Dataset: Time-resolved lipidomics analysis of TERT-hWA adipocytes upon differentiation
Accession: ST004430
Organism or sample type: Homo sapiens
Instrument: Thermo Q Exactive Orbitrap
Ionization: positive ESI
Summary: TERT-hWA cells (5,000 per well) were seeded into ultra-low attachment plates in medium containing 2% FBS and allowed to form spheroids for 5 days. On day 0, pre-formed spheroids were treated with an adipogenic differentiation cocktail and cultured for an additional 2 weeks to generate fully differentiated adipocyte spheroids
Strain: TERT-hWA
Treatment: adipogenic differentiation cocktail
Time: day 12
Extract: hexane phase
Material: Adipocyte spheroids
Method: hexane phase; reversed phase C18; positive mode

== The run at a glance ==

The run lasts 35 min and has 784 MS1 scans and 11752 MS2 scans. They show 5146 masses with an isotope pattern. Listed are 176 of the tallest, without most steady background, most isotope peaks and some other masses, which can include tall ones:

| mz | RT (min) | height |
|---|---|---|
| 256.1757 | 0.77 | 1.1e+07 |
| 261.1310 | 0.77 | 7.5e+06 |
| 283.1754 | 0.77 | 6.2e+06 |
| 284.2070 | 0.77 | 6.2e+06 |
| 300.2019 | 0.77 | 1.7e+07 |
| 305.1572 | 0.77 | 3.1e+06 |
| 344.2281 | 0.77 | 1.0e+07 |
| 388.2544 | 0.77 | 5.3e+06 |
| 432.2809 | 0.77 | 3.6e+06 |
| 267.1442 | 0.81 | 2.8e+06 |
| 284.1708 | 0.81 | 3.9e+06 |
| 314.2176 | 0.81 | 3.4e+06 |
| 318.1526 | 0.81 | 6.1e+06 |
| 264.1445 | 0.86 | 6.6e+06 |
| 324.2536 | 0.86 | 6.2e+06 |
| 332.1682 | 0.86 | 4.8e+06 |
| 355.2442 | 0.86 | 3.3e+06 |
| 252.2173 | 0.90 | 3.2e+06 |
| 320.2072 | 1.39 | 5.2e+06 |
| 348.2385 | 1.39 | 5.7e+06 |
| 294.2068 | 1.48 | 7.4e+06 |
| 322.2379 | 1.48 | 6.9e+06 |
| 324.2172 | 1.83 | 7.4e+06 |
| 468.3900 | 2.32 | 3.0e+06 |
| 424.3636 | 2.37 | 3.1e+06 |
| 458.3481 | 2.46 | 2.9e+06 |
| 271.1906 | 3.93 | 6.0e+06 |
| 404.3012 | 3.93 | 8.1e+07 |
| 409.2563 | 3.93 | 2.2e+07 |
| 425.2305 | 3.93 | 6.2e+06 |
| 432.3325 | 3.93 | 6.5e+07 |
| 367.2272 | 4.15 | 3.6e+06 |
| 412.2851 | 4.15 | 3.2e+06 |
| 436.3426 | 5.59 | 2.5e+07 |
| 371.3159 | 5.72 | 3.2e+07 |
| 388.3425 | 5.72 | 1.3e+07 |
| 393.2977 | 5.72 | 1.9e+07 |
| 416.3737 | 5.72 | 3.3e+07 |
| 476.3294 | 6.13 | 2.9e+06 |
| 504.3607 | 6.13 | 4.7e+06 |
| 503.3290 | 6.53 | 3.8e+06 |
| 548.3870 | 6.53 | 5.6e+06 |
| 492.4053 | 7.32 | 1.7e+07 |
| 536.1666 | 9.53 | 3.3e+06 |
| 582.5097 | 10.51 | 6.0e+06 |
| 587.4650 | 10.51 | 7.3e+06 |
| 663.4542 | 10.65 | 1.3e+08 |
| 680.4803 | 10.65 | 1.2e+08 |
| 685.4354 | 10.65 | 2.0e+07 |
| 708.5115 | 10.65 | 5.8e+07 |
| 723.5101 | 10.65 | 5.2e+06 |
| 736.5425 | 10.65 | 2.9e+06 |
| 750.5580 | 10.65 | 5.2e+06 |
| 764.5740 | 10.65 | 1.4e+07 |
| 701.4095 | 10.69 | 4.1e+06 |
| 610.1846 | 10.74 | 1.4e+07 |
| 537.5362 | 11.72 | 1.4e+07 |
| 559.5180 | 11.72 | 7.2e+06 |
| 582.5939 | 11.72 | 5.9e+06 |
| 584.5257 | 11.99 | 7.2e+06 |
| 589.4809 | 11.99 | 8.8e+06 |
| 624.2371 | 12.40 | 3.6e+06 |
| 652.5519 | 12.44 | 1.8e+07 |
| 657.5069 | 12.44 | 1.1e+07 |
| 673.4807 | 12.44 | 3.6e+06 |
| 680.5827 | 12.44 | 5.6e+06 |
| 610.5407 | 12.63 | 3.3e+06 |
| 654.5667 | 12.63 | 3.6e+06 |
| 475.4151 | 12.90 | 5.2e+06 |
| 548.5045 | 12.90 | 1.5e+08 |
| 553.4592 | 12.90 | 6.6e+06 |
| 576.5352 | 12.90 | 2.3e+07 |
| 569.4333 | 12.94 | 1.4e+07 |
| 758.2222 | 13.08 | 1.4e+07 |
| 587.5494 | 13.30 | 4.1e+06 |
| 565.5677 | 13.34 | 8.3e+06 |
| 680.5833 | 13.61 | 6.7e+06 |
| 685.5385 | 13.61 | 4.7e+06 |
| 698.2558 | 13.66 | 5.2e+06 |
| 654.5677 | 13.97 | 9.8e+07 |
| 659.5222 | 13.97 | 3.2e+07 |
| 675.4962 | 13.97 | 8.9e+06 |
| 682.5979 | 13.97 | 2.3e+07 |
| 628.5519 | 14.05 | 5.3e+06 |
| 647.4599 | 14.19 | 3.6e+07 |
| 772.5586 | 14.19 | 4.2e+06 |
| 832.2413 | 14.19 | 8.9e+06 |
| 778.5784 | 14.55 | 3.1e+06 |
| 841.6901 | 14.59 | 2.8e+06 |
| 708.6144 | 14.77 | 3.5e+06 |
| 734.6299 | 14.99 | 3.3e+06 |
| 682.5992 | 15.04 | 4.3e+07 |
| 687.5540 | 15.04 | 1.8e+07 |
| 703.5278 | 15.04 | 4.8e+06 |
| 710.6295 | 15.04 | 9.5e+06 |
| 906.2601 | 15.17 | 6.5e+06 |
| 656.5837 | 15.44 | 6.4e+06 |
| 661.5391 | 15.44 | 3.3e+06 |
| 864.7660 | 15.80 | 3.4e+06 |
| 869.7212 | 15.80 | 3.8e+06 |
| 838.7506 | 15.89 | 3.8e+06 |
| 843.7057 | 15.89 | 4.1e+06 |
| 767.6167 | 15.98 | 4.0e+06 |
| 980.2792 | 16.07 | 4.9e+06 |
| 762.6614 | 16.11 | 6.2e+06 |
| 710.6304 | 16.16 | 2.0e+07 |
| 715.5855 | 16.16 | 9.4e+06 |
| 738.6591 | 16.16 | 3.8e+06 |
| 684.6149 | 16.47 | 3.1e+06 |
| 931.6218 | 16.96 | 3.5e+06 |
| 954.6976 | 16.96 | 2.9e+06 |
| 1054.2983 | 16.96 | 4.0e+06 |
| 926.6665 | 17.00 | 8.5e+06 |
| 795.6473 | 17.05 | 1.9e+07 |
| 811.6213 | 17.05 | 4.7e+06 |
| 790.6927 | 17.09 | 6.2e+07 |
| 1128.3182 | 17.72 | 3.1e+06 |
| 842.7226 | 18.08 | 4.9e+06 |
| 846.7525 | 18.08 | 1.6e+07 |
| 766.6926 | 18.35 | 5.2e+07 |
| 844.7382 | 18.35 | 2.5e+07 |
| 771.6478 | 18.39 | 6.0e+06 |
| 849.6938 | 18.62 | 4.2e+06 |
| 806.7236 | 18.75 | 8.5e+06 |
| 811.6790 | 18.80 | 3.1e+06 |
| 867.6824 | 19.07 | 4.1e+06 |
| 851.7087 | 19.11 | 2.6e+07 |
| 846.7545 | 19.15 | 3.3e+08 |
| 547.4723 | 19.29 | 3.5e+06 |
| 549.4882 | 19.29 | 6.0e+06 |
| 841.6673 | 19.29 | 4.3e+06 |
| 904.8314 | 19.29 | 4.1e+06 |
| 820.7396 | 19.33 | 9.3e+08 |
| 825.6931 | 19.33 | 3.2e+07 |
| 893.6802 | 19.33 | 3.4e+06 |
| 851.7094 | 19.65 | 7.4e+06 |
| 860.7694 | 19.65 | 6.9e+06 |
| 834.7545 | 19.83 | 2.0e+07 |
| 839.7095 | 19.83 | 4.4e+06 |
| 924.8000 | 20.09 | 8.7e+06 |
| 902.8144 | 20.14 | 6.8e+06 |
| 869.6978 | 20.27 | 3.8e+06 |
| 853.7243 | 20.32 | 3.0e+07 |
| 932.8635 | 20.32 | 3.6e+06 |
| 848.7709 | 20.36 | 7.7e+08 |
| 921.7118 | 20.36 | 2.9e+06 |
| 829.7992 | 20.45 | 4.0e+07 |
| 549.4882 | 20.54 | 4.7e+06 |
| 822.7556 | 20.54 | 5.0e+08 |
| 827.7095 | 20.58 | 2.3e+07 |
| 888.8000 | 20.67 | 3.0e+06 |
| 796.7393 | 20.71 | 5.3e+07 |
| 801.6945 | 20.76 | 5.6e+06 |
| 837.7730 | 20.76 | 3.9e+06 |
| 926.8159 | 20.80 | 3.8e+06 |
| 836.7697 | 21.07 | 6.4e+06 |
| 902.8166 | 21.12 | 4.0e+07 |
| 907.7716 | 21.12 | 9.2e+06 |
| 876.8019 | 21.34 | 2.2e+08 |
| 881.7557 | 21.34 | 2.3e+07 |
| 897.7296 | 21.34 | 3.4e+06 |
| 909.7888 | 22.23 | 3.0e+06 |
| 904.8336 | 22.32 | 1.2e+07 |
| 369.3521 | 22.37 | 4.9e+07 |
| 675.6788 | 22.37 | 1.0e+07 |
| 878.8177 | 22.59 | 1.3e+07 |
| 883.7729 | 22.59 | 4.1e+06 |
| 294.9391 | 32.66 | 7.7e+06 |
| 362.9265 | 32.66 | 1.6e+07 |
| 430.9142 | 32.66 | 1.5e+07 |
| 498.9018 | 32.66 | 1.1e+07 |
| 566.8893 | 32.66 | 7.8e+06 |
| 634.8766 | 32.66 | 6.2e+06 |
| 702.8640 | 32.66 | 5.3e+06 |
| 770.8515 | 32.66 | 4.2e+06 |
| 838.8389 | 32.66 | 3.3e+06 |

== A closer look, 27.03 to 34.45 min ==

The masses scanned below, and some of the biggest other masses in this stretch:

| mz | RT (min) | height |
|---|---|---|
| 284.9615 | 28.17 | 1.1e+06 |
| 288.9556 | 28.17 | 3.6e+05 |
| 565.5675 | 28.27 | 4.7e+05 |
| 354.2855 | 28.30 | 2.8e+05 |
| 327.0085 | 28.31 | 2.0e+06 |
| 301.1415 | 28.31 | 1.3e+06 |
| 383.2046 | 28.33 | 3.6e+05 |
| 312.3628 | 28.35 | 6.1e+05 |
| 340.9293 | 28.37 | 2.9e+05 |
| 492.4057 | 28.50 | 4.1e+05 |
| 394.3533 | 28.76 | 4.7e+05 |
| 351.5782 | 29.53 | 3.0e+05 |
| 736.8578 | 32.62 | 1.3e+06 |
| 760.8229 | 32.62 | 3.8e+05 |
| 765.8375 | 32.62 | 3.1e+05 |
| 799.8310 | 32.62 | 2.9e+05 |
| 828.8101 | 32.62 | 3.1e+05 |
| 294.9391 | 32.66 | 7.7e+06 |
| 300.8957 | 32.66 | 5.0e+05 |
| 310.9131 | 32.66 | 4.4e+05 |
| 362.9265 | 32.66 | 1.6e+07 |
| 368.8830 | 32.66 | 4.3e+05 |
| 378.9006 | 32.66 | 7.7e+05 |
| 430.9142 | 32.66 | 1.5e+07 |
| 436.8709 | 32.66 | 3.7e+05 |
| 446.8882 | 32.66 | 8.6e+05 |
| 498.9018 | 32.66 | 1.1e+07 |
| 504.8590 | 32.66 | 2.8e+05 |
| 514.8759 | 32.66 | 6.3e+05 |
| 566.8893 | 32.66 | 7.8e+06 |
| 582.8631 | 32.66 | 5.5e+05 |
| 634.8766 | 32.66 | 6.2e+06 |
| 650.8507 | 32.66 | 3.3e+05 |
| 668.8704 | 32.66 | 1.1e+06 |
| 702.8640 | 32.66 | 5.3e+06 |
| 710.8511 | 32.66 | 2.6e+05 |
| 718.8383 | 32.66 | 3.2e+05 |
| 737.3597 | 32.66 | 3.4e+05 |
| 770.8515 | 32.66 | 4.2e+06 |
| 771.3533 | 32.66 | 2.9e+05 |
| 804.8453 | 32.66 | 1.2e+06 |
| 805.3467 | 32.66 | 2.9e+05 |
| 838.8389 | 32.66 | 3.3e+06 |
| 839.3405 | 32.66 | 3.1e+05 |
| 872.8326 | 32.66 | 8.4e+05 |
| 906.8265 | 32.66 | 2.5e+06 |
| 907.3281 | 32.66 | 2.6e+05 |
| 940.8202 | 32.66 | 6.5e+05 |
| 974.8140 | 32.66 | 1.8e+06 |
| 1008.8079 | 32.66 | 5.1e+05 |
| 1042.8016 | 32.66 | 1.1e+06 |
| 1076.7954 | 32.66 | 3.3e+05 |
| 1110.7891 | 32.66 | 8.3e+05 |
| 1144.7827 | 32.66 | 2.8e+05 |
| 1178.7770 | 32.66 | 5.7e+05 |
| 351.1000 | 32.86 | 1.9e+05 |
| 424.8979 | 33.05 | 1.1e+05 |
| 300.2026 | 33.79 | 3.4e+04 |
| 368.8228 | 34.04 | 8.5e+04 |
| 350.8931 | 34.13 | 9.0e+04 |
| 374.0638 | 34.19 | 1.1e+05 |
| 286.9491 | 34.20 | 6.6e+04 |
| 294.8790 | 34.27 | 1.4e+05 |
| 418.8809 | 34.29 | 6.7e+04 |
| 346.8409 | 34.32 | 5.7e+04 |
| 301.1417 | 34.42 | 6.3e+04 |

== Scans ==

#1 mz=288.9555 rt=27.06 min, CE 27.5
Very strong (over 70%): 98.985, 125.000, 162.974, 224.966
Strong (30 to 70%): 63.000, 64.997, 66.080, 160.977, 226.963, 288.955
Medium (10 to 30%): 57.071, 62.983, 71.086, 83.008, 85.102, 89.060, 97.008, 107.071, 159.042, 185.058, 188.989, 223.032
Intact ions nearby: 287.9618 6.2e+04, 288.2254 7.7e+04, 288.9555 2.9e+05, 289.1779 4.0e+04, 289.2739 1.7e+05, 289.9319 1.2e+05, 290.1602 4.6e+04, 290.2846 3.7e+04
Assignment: Small ions: 85.102 C6H13+, 71.086 C5H11+. No confident formula. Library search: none. The spectrum may be mixed.

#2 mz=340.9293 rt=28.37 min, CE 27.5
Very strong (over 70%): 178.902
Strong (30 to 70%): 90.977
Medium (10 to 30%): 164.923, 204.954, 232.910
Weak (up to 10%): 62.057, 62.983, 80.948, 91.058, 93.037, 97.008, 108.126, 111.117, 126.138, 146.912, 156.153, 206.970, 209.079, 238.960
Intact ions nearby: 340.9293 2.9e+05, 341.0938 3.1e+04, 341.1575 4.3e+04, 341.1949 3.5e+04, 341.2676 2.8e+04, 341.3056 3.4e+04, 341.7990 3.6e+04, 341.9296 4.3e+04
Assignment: Likely inorganic or metal-containing ion.

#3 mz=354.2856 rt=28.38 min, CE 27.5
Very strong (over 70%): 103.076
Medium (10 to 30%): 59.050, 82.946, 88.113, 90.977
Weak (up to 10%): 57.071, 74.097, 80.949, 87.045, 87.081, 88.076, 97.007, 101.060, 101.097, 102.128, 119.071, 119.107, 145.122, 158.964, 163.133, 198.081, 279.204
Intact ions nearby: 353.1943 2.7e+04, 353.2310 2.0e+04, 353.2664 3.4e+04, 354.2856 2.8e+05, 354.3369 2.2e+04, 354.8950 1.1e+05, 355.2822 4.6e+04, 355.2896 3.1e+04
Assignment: Tentatively CCCCOCCOCCOCOCCOCCOCCCC (C17H36O6, [M+NH4]+).
Chance of each structure for C17H36O6 [M+NH4]+:
  61% CCCCOCCOCCOCOCCOCCOCCCC
  39% something else
Peak formulas, by exact mass:
  59.050 C3H7O+
  87.045 C4H7O2+
  101.060 C5H9O2+
  103.076 C5H11O2+
  119.071 C5H11O3+
  163.133 C8H19O3+

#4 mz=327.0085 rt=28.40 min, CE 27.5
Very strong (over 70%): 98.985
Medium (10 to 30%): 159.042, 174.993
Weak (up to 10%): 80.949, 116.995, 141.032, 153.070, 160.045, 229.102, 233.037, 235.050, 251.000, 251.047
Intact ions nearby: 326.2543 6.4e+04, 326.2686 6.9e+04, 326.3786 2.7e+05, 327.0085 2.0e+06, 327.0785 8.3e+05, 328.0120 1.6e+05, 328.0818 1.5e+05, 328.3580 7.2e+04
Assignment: Tentative composition C9H19Cl3O4P+.

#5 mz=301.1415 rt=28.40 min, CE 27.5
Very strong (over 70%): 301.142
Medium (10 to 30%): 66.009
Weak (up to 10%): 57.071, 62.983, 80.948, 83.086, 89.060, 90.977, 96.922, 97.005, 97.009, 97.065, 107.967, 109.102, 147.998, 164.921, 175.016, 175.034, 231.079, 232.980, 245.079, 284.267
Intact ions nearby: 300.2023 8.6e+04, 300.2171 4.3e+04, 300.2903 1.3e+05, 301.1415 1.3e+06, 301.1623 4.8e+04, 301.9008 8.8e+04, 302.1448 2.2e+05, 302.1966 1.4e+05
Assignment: Tentative composition C16H22NaO4+. A better scan would help confirm this.

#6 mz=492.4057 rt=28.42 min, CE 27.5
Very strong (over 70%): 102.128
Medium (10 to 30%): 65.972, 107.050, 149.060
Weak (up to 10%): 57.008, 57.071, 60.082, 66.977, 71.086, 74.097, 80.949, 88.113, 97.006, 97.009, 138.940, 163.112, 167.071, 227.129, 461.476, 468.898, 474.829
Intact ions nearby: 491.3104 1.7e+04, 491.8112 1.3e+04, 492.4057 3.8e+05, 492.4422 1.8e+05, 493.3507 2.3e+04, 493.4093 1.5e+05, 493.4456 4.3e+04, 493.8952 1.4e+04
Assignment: Tentative composition C30H54NO4+.
Peak formulas, by exact mass:
  107.050 C7H7O+
  149.060 C9H9O2+

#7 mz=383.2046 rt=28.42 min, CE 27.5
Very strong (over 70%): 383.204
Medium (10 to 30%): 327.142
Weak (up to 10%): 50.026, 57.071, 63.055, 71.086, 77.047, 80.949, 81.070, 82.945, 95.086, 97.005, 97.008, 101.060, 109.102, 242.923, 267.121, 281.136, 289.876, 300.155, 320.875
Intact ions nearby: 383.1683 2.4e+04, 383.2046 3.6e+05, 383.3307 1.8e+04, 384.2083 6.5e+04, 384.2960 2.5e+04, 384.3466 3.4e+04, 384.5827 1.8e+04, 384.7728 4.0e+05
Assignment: [M+Na]+ of C18H32O7, probably Tributyl citrate, CCCCOC(=O)CC(O)(CC(=O)OCCCC)C(=O)OCCCC.
Chance of each structure for C18H32O7 [M+Na]+:
  82% Tributyl citrate, CCCCOC(=O)CC(O)(CC(=O)OCCCC)C(=O)OCCCC
  5% tris(2-methylpropyl) 2-hydroxypropane-1,2,3-tricarboxylate, CC(C)COC(=O)CC(O)(CC(=O)OCC(C)C)C(=O)OCC(C)C
  13% something else
Peak formulas, by exact mass:
  57.071 C4H9+ (*CCCC)
  71.086 C5H11+
  81.070 C6H9+
  95.086 C7H11+
  101.060 C5H9O2+ (*C(=O)OCCCC)
  109.102 C8H13+
  267.121 C12H20NaO5+
  327.142 C14H24NaO7+ (loss of C4H8)
  383.204 C18H32NaO7+ precursor

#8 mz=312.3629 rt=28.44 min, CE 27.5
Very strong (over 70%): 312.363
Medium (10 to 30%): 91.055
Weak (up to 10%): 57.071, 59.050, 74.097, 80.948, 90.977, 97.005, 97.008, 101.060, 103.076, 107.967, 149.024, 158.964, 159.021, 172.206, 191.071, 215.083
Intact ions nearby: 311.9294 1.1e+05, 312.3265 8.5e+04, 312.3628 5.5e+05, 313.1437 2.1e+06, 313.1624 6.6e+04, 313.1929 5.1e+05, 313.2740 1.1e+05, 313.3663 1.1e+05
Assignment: Small ions: 172.206 C11H26N+, 103.076 C5H11O2+, 101.060 C5H9O2+, 91.055 C7H7+, 74.097 C4H12N+, 59.050 C3H7O+, 57.071 C4H9+. Often a marker: 91.055 (benzyl or tropylium); isomers are possible. No confident formula. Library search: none.

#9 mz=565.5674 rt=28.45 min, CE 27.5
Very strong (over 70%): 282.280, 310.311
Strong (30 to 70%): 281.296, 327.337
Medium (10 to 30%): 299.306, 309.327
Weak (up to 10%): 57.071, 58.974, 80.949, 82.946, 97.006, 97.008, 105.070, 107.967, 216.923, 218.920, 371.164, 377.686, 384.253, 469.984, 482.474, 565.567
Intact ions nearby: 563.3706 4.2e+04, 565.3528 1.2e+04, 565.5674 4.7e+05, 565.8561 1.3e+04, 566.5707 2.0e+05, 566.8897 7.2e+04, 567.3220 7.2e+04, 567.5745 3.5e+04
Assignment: Likely N-[2-(hexadecanoylamino)ethyl]octadecanamide, CCCCCCCCCCCCCCCCCC(=O)NCCNC(=O)CCCCCCCCCCCCCCC or a close isomer (C36H72N2O2, [M+H]+).
Peak formulas, by exact mass:
  281.296 C18H37N2+
  282.280 C18H36NO+
  299.306 C18H39N2O+
  309.327 C20H41N2+
  310.311 C20H40NO+
  327.337 C20H43N2O+
  565.567 C36H73N2O2+ precursor

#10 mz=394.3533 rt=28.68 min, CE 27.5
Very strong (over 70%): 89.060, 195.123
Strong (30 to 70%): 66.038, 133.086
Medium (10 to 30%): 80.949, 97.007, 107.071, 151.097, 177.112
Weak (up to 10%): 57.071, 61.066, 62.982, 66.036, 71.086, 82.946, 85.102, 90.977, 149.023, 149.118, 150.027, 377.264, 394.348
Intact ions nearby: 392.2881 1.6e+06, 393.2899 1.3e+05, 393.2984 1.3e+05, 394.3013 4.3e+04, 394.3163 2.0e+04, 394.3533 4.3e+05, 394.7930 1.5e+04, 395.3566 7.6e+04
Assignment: Likely formula C21H44O5 ([M+NH4]+, ion C21H48NO5+). Likely class: Organooxygen compounds.
Chance of each structure for C21H44O5 [M+NH4]+:
  23% 2-[2-[2-(2-tridecoxyethoxy)ethoxy]ethoxy]ethanol, CCCCCCCCCCCCCOCCOCCOCCOCCO
  4% CCCCCCCCCCCC(C)OCCOCCOCCOCCO (in silico)
  73% something else
Peak formulas, by exact mass:
  57.071 C4H9+
  71.086 C5H11+
  85.102 C6H13+
  107.071 C4H11O3+
  149.118 C7H17O3+
  151.097 C6H15O4+
  195.123 C8H19O5+

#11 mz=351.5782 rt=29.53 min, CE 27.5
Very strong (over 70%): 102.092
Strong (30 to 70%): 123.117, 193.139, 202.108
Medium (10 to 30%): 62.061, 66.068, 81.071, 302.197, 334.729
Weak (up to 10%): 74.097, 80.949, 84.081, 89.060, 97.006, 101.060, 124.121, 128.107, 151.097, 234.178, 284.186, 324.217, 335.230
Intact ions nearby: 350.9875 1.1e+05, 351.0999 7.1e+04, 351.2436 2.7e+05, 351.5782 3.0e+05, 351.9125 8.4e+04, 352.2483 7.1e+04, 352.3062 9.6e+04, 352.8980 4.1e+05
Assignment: Small ions: 123.117 C9H15+, 102.092 C5H12NO+, 101.060 C5H9O2+, 89.060 C4H9O2+, 84.081 C5H10N+, 81.071 C6H9+, 74.097 C4H12N+, 62.061 C2H8NO+. No confident formula. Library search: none. The spectrum may be mixed.

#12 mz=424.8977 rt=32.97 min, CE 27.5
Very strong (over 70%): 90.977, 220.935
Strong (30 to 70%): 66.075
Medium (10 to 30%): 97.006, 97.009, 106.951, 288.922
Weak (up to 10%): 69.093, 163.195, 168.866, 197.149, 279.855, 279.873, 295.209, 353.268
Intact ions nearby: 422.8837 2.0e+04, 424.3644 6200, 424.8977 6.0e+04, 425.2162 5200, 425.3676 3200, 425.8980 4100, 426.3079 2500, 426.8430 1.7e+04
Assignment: Likely inorganic or metal-containing ion.

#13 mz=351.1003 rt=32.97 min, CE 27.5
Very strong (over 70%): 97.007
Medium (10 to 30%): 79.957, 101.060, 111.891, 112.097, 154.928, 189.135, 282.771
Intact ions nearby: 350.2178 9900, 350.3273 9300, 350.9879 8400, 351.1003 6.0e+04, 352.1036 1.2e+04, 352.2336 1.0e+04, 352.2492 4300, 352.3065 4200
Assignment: The ion is C19H20KO4+. This ion alone may not settle the call. Much of the strong signal is not assigned to this ion.

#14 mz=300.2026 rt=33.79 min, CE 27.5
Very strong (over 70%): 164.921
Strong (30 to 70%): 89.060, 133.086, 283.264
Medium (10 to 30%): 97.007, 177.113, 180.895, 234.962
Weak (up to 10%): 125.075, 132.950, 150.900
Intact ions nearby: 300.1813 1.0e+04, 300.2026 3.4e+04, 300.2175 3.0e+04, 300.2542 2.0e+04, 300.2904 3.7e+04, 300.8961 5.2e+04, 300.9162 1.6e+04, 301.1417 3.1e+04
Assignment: Tentative composition C12H30NO7+. This spectrum alone may not be enough to confirm it. Much of the strong signal is not assigned to this ion. The spectrum may be mixed.

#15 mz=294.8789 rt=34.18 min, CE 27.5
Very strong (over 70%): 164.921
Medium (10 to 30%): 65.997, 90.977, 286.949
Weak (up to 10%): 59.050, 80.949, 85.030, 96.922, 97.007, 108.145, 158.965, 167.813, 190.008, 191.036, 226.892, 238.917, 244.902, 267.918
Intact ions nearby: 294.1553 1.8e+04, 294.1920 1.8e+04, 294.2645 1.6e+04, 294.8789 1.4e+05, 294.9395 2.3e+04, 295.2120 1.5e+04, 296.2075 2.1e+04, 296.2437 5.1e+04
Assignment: Likely inorganic or metal-containing ion.

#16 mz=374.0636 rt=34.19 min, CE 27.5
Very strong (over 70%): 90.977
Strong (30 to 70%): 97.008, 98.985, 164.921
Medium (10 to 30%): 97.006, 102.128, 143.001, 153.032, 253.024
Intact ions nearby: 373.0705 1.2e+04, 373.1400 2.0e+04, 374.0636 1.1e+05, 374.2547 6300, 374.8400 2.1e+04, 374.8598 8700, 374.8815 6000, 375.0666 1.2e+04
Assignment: Likely inorganic or metal-containing ion. A better scan would help confirm this.

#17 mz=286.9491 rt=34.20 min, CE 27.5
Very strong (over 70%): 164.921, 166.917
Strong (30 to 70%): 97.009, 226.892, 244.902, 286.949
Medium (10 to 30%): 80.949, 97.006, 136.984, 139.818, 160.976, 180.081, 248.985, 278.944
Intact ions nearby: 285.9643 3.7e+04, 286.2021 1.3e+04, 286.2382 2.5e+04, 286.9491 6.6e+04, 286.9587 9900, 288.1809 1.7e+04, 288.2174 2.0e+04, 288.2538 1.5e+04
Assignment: Likely inorganic or metal-containing ion. The spectrum may be mixed.

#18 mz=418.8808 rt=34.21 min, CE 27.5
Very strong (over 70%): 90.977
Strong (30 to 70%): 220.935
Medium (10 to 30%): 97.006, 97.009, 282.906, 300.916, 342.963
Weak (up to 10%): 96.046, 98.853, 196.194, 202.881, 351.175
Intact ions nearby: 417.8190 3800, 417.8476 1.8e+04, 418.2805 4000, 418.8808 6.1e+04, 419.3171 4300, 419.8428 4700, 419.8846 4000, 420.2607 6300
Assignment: Likely inorganic or metal-containing ion.

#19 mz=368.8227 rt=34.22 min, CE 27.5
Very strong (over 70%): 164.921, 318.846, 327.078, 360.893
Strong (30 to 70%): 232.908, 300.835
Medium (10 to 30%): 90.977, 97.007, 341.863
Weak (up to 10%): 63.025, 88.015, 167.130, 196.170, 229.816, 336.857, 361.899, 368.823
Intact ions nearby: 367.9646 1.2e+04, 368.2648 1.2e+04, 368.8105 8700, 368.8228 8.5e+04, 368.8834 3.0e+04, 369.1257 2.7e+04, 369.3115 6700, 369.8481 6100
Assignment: Likely inorganic or metal-containing ion.

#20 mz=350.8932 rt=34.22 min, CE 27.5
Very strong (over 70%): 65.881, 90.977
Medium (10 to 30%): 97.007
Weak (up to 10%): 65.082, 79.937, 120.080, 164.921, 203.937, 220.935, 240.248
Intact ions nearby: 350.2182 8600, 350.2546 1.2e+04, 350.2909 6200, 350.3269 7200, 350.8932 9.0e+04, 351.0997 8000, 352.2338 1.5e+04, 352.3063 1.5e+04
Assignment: Likely inorganic or metal-containing ion. A better scan would help confirm this.

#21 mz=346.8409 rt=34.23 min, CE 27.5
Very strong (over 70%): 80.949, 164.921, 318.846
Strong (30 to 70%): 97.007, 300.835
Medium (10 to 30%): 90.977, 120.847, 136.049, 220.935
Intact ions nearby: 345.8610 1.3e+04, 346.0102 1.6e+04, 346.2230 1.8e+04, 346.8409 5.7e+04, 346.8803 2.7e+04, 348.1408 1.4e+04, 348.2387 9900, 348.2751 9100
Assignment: Likely inorganic or metal-containing ion.

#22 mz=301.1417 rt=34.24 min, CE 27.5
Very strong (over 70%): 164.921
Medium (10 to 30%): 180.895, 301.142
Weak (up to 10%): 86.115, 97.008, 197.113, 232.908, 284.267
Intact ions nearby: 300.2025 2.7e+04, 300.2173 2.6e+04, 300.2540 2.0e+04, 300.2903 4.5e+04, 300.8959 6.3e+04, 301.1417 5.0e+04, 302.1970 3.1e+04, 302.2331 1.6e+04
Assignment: The ion is C16H22NaO4+. This ion alone may not settle the call. Much of the strong signal is not assigned to this ion. The spectrum may be mixed.

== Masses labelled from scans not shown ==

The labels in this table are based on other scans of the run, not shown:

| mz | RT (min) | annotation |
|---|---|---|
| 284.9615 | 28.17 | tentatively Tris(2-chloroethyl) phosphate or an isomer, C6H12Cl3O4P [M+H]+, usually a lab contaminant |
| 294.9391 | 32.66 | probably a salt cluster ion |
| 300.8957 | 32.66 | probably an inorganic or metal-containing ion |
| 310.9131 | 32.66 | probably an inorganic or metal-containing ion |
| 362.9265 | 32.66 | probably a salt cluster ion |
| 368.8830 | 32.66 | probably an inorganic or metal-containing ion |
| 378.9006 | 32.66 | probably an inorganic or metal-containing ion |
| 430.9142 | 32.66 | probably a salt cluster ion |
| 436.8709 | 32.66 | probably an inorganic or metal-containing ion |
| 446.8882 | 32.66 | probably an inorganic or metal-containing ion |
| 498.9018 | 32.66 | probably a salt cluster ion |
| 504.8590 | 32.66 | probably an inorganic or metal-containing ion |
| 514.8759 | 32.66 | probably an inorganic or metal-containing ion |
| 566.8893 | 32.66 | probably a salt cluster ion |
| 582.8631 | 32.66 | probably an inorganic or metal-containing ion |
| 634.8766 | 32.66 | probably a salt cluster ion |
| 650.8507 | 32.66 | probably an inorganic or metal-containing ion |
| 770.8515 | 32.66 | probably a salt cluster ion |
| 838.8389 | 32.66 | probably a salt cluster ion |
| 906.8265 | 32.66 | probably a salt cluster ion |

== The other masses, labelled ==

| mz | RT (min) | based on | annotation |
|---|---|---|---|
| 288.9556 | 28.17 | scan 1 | unassigned |
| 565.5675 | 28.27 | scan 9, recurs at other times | likely N-[2-(hexadecanoylamino)ethyl]octadecanamide or an isomer, C36H72N2O2 [M+H]+, usually a lab contaminant (perhaps background, or a peak's tail) |
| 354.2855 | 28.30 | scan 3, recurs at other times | tentatively CCCCOCCOCCOCOCCOCCOCCCC, C17H36O6 [M+NH4]+, usually a lab contaminant (perhaps background, or a peak's tail) |
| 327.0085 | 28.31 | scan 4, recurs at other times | tentatively C9H19Cl3O4P+ (perhaps background, or a peak's tail) |
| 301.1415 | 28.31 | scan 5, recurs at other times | tentatively C16H22NaO4+ (perhaps background, or a peak's tail) |
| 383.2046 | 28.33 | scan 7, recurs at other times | likely Tributyl citrate, C18H32O7 [M+Na]+, usually a lab contaminant (perhaps background, or a peak's tail) |
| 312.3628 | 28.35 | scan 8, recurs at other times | unassigned (perhaps background, or a peak's tail) |
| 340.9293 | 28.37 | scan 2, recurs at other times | probably an inorganic or metal-containing ion (perhaps background, or a peak's tail) |
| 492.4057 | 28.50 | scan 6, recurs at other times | tentatively C30H54NO4+ (perhaps background, or a peak's tail) |
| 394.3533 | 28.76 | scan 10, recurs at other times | probably C21H44O5 [M+NH4]+ (perhaps background, or a peak's tail) |
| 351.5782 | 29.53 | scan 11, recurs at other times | unassigned (perhaps background, or a peak's tail) |
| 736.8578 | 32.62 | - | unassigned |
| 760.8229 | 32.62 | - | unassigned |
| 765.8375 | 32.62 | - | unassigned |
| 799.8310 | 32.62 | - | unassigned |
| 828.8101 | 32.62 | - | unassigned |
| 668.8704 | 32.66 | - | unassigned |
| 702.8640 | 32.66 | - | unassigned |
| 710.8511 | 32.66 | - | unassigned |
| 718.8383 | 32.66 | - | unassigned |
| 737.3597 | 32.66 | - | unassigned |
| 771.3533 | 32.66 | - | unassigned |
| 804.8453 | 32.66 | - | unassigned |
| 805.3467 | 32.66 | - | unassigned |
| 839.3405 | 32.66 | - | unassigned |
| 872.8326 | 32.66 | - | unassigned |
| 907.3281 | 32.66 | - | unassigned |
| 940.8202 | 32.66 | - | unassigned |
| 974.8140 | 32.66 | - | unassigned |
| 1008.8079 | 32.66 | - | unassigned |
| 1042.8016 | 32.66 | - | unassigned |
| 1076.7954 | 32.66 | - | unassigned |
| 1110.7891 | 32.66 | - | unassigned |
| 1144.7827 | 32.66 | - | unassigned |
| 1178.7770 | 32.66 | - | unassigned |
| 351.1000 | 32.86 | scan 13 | probably C19H20KO4+ (the spectrum may be mixed) |
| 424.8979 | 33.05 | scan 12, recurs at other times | probably an inorganic or metal-containing ion (perhaps background, or a peak's tail) |
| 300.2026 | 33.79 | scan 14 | tentatively C12H30NO7+ (the spectrum may be mixed) |
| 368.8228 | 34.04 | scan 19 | probably an inorganic or metal-containing ion |
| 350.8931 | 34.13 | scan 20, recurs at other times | probably an inorganic or metal-containing ion (perhaps background, or a peak's tail) |
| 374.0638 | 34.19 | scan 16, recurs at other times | probably an inorganic or metal-containing ion (perhaps background, or a peak's tail) |
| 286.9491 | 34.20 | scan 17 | probably an inorganic or metal-containing ion |
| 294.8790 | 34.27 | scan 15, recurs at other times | probably an inorganic or metal-containing ion (perhaps background, or a peak's tail) |
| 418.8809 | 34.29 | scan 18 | probably an inorganic or metal-containing ion |
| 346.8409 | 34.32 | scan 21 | probably an inorganic or metal-containing ion |
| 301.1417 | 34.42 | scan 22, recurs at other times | probably C16H22NaO4+ (the spectrum may be mixed) (perhaps background, or a peak's tail) |